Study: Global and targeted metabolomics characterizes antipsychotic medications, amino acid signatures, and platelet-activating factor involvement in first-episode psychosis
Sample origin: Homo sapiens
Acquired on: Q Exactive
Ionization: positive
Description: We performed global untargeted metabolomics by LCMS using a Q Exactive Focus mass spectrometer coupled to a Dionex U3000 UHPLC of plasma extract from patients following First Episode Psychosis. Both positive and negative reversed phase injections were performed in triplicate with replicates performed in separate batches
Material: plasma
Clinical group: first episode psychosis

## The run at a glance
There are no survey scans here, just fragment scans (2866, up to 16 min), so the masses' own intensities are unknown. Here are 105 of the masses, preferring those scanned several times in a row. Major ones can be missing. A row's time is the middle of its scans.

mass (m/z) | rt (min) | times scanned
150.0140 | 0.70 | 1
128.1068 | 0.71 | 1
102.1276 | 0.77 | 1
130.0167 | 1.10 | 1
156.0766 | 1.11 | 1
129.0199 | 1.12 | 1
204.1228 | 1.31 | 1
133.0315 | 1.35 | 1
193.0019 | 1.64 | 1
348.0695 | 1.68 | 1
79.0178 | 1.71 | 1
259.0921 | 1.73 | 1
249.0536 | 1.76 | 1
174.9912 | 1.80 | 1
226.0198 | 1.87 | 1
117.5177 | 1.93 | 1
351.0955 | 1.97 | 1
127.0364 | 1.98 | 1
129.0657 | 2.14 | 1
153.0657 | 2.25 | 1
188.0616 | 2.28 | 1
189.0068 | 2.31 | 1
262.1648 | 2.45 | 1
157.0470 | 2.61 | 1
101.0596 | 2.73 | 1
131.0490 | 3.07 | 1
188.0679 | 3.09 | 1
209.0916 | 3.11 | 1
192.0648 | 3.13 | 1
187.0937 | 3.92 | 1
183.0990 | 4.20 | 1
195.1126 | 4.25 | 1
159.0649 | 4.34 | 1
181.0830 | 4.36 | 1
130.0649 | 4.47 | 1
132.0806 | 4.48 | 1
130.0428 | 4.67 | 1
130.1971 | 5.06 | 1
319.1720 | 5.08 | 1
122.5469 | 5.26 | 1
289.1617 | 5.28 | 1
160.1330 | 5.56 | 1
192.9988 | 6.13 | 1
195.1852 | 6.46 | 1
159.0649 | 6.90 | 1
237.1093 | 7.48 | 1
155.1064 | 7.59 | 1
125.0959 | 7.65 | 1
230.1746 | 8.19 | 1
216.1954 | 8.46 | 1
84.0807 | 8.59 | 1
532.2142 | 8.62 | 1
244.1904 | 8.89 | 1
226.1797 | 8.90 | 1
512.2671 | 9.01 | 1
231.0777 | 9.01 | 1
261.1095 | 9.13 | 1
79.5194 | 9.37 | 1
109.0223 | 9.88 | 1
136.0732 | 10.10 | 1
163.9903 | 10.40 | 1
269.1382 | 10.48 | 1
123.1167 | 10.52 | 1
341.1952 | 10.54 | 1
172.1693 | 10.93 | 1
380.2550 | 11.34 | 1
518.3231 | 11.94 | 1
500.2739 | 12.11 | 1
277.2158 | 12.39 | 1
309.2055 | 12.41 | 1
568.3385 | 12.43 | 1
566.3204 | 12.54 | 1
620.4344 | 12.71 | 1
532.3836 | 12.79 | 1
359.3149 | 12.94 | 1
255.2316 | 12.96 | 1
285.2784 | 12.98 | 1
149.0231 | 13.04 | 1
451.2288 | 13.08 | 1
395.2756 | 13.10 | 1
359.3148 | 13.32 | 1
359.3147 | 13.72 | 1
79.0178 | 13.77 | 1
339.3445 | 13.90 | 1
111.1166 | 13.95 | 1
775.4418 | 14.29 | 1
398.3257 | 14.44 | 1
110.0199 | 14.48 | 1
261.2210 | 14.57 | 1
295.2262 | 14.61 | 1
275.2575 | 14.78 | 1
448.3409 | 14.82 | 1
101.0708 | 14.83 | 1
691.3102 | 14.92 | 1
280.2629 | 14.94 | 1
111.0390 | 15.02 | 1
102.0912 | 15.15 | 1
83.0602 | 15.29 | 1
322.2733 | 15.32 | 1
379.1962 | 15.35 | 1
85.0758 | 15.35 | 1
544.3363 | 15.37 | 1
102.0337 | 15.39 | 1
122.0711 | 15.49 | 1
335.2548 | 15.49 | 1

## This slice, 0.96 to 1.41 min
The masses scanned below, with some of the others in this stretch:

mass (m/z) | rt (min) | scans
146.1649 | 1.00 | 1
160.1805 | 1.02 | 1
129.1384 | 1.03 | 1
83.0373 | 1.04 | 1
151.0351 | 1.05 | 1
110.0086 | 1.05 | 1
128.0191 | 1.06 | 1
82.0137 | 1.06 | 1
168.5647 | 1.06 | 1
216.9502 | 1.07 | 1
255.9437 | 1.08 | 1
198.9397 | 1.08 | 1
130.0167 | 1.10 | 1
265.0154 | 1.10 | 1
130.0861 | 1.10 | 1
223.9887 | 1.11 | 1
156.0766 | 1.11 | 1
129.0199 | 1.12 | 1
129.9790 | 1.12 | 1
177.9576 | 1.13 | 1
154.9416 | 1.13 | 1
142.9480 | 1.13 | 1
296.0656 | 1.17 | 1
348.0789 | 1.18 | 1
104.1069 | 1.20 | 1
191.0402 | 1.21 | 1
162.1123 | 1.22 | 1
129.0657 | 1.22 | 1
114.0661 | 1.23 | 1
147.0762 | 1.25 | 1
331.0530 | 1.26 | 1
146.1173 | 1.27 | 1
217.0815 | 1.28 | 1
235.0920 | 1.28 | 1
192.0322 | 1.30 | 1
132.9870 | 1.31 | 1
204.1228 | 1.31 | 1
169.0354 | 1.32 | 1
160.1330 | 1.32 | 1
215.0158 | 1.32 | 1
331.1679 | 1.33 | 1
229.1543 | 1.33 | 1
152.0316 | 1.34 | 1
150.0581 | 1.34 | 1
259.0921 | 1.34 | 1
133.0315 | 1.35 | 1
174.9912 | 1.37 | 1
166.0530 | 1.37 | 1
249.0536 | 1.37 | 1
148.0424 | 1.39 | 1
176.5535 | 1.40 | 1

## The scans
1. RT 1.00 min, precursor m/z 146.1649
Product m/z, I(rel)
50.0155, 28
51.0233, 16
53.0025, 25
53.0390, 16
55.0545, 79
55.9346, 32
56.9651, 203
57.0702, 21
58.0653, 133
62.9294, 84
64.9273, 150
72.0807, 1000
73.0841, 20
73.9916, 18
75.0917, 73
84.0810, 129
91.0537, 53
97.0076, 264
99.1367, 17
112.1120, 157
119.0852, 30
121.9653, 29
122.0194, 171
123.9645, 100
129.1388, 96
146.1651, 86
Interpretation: Likely spermidine, NCCCCNCCCN (C7H19N3, [M+H]+). Some main peaks are unassigned, so the spectrum may be mixed.

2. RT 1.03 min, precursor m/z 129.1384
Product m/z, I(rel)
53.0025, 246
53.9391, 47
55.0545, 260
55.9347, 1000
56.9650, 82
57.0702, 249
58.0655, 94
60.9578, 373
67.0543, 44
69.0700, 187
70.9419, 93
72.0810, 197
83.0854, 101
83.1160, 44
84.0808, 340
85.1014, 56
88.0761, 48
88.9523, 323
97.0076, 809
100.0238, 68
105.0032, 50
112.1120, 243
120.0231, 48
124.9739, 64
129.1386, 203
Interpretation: Appears at about the same time as scan 1, and the two masses fit one molecule, C7H19N3, as [M+H]+ there and [M+H-NH3]+ here. The ion is then C7H17N2+.

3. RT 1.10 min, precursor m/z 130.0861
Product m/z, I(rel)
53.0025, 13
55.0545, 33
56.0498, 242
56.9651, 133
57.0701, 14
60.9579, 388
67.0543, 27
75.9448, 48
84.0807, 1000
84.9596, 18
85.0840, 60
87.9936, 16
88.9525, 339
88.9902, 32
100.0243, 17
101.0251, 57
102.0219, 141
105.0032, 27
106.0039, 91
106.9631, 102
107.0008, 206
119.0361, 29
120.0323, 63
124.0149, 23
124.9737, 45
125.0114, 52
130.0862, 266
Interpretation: Likely Pipecolic acid, O=C(O)C1CCCCN1 (C6H11NO2, [M+H]+).

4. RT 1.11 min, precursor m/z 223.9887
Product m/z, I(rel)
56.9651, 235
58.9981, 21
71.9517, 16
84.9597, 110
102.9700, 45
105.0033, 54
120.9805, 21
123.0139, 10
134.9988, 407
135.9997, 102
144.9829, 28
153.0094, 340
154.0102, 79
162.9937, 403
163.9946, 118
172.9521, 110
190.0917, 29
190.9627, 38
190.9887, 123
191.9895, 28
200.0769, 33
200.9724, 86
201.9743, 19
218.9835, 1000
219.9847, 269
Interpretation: Likely inorganic or metal-containing ion. This scan alone may not settle the call. (p = 0.78)

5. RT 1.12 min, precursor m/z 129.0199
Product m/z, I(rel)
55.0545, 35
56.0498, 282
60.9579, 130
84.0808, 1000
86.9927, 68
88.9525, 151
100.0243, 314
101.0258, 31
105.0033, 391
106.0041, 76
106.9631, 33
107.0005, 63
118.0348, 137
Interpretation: Neutral losses: C5H8 to 60.9579.

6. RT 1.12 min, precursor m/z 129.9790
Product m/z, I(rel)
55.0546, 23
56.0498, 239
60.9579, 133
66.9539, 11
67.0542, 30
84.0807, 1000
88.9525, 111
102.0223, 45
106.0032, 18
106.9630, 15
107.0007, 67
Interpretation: Reads as nickel adduct ion (NiC3H6NO+). This scan alone may not settle the call. (p = 0.80)

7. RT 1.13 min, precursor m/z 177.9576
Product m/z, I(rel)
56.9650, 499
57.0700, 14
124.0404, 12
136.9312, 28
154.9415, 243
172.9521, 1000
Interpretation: Likely inorganic or metal-containing ion. (p = 0.80)

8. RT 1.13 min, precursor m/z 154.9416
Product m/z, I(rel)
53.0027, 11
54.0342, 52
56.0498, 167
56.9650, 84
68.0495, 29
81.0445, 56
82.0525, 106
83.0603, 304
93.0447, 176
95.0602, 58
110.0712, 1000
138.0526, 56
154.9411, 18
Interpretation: Not annotated.

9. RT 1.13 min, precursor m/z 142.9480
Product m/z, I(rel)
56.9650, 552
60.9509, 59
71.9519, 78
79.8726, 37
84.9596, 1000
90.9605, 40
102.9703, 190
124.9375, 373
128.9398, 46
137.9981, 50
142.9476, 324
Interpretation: Likely inorganic or metal-containing ion. (p = 0.80)

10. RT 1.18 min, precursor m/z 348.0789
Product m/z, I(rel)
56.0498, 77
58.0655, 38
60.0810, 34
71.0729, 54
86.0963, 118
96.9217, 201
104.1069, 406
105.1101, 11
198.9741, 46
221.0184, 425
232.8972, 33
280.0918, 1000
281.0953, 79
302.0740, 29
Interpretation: Low-mass fragments fit 104.1069 C5H14NO+, 86.0963 C5H12N+, 56.0498 C3H6N+. Possible markers: 104.1069 (choline). Ranked ion formulas (unconfirmed): C13H15N3NaO7+, score 0.19.

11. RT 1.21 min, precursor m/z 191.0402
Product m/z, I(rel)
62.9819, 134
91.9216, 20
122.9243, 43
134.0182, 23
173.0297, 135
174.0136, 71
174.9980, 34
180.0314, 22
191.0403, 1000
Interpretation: Neutral losses: NH3 to 174.0136, H2O to 173.0297.

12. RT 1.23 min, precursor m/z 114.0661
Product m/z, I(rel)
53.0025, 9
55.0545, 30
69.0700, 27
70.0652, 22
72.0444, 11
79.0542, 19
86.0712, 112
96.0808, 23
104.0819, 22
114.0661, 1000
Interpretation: [M+H]+ of C4H7N3O; best candidate, uncertain: Creatinine, CN1CC(=O)NC1=N.

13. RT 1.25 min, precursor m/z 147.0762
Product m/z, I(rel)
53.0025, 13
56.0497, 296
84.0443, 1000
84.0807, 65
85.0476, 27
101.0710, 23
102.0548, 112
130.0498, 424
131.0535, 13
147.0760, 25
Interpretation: C5H10N2O3, seen as [M+H]+. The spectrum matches Glutamine, NC(=O)CCC(N)C(=O)O (MSI level 2).
Fragment ions: 56.0497 C3H6N+ (loss of C2H5NO3); 84.0443 C4H6NO+ (loss of CH5NO2); 101.0710 C4H9N2O+ (loss of CH2O2); 102.0548 C4H8NO2+ (loss of CH3NO); 130.0498 C5H8NO3+ (loss of NH3); 147.0760 C5H11N2O3+ precursor

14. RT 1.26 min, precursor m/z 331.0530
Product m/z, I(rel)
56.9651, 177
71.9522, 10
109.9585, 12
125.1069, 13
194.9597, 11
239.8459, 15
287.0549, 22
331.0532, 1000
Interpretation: Composition C10H16KN2O8+; not identified further. Another ion of the same compound would help confirm this.

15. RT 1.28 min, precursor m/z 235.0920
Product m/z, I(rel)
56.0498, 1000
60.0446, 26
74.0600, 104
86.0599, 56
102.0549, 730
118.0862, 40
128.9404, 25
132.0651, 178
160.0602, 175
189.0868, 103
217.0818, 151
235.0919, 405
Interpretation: [M+H]+ of C8H14N2O6; best candidate, uncertain: Ethylenediaminetriacetic acid, O=C(O)CNCCN(CC(=O)O)CC(=O)O. (p = 0.70).
Fragment ions: 56.0498 C3H6N+; 74.0600 C3H8NO+; 86.0599 C4H8NO+; 102.0549 C4H8NO2+; 118.0862 C5H12NO2+; 132.0651 C5H10NO3+; 160.0602 C6H10NO4+ (loss of C2H5NO2); 189.0868 C7H13N2O4+ (loss of CH2O2); 217.0818 C8H13N2O5+ (loss of H2O); 235.0919 C8H15N2O6+ precursor
Structure candidates for C8H14N2O6 [M+H]+, most likely first: Ethylenediaminetriacetic acid, O=C(O)CNCCN(CC(=O)O)CC(=O)O 70%; not listed 30%

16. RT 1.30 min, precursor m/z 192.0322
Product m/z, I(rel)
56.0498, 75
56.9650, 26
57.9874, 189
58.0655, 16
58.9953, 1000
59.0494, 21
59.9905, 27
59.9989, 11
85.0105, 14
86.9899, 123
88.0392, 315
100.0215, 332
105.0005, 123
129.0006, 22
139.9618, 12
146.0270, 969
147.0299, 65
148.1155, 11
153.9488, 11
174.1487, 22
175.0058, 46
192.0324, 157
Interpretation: [M+H]+ of C6H9NO4S; best candidate, uncertain: 2-methyl-1,3-thiazolidine-2,4-dicarboxylic acid, CC1(C(=O)O)NC(C(=O)O)CS1. (p = 0.60).
Fragment ions: 56.0498 C3H6N+; 58.9953 C2H3S+; 86.9899 C3H3OS+; 88.0392 C3H6NO2+; 100.0215 C4H6NS+ (loss of C2H4O4); 105.0005 C3H5O2S+ (loss of C3H5NO2); 146.0270 C5H8NO2S+ (loss of CH2O2); 175.0058 C6H7O4S+ (loss of NH3); 192.0324 C6H10NO4S+ precursor
Structure candidates for C6H9NO4S [M+H]+, most likely first: 2-methyl-1,3-thiazolidine-2,4-dicarboxylic acid, CC1(C(=O)O)NC(C(=O)O)CS1 60%; 2-(carboxymethyl)-1,3-thiazolidine-4-carboxylic acid, O=C(O)CC1NC(C(=O)O)CS1 6%; thiomorpholine-3,5-dicarboxylic acid, O=C(O)C1CSCC(C(=O)O)N1 6%; thiomorpholine-2,5-dicarboxylic acid, O=C(O)C1CSC(C(=O)O)CN1 5%; 2-methyl-1,3-thiazolidine-2,5-dicarboxylic acid, CC1(C(=O)O)NCC(C(=O)O)S1 4%; not listed 19%

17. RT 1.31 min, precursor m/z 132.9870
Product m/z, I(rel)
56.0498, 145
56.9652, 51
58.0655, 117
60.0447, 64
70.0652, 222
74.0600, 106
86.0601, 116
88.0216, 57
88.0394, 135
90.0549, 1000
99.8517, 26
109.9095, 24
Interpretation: Unknown.

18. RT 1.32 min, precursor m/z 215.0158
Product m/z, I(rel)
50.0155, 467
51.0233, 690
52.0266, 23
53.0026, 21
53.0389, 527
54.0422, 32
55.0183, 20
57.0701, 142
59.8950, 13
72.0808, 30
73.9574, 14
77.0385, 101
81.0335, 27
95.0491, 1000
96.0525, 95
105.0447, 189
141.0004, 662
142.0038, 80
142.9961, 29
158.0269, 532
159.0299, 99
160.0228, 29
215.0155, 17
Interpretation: Low-mass fragments fit 77.0385 C6H5+, 51.0233 C4H3+. Ranked ion formulas (unconfirmed): C12H7O2S+, score 0.90. The first would be C12H6O2S as [M+H]+.

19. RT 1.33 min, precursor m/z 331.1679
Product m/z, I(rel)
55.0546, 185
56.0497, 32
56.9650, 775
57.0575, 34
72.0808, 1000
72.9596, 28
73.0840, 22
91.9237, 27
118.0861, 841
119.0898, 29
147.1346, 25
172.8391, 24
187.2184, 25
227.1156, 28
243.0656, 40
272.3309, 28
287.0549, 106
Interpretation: Low-mass fragments fit 118.0861 C5H12NO2+, 72.0808 C4H10N+, 55.0546 C4H7+.

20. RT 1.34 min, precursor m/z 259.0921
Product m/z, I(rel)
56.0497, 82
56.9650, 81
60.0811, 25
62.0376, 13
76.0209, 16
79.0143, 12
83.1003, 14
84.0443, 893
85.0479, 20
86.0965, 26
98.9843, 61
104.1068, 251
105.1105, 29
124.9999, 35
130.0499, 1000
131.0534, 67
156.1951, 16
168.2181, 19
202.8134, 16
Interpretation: Composition C10H15N2O6+; not identified further. (p = 1.00). Likely class: Carboxylic acids and derivatives.
Fragment ions: 56.0497 C3H6N+; 84.0443 C4H6NO+; 130.0499 C5H8NO3+

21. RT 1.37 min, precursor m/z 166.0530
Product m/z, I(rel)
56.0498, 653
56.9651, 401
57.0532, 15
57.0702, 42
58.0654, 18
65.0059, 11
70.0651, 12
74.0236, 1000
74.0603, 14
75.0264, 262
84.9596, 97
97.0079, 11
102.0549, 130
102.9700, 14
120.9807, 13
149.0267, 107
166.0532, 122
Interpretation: C5H11NO3S, seen as [M+H]+. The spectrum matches Methionine sulfoxide, CS(=O)CCC(N)C(=O)O (MSI level 2). A positional isomer or stereoisomer could give the same spectrum.
Fragment ions: 56.0498 C3H6N+; 58.0654 C3H8N+; 65.0059 CH5OS+; 74.0236 C2H4NO2+ (loss of C3H8OS); 74.0603 C3H8NO+ (loss of C2H4O2S); 102.0549 C4H8NO2+ (*CCC(N)C(=O)O); 149.0267 C5H9O3S+ (loss of NH3); 166.0532 C5H12NO3S+ precursor

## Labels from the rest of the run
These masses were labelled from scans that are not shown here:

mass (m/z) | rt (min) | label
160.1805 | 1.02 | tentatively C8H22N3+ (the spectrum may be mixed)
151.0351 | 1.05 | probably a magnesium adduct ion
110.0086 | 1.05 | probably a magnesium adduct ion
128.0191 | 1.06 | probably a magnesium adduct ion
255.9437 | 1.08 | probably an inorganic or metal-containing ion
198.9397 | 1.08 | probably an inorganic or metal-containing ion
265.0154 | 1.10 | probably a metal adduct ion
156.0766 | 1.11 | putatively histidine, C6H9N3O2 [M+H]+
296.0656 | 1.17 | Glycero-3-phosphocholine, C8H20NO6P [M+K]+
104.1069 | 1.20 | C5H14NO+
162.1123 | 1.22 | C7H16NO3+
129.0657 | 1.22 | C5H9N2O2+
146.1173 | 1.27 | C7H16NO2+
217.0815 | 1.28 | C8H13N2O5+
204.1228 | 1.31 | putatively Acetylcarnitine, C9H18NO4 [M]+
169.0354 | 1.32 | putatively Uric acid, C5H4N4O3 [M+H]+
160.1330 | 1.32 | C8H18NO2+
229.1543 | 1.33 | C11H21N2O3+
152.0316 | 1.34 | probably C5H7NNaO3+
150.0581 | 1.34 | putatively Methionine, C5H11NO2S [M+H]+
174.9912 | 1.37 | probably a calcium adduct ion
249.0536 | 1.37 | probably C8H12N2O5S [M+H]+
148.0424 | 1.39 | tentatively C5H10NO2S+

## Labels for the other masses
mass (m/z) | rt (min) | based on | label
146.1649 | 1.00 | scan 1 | likely spermidine, C7H19N3 [M+H]+ (the spectrum may be mixed)
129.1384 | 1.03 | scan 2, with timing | probably [M+H-NH3]+ of the molecule that gives 146.1649 (likely spermidine)
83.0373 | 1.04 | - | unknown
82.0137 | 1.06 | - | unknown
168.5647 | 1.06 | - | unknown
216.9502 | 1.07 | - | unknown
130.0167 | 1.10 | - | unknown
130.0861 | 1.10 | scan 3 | likely Pipecolic acid, C6H11NO2 [M+H]+
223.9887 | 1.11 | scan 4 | probably an inorganic or metal-containing ion
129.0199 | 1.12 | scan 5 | unknown
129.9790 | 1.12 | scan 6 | probably a nickel adduct ion
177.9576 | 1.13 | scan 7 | probably an inorganic or metal-containing ion
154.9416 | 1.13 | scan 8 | unknown
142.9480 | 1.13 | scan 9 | probably an inorganic or metal-containing ion
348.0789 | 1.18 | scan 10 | unknown
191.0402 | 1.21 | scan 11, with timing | probably [M+2Na-H]+ of the molecule that gives 147.0762 (putatively Glutamine)
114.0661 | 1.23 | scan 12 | tentatively Creatinine, C4H7N3O [M+H]+
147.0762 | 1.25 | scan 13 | putatively Glutamine, C5H10N2O3 [M+H]+
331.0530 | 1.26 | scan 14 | probably C10H16KN2O8+
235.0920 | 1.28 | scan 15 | tentatively Ethylenediaminetriacetic acid, C8H14N2O6 [M+H]+
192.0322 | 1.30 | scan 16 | tentatively 2-methyl-1,3-thiazolidine-2,4-dicarboxylic acid, C6H9NO4S [M+H]+
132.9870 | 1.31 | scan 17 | unknown
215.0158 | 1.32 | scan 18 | unknown
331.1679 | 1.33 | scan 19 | unknown
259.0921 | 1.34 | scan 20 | C10H15N2O6+
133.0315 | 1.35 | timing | probably [M+H-NH3]+ of the molecule that gives 150.0581 (putatively Methionine)
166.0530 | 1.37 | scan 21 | putatively Methionine sulfoxide, C5H11NO3S [M+H]+
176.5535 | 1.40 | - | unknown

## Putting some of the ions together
- At 1.00 min, 2 masses probably come from one molecule, likely spermidine (C7H19N3): 146.1649 [M+H]+ and 129.1384 [M+H-NH3]+.
- At 1.25 min, 2 masses probably come from one molecule, putatively Glutamine (C5H10N2O3): 147.0762 [M+H]+ and 191.0402 [M+2Na-H]+.
- At 1.34 min, 2 masses probably come from one molecule, putatively Methionine (C5H11NO2S): 150.0581 [M+H]+ and 133.0315 [M+H-NH3]+.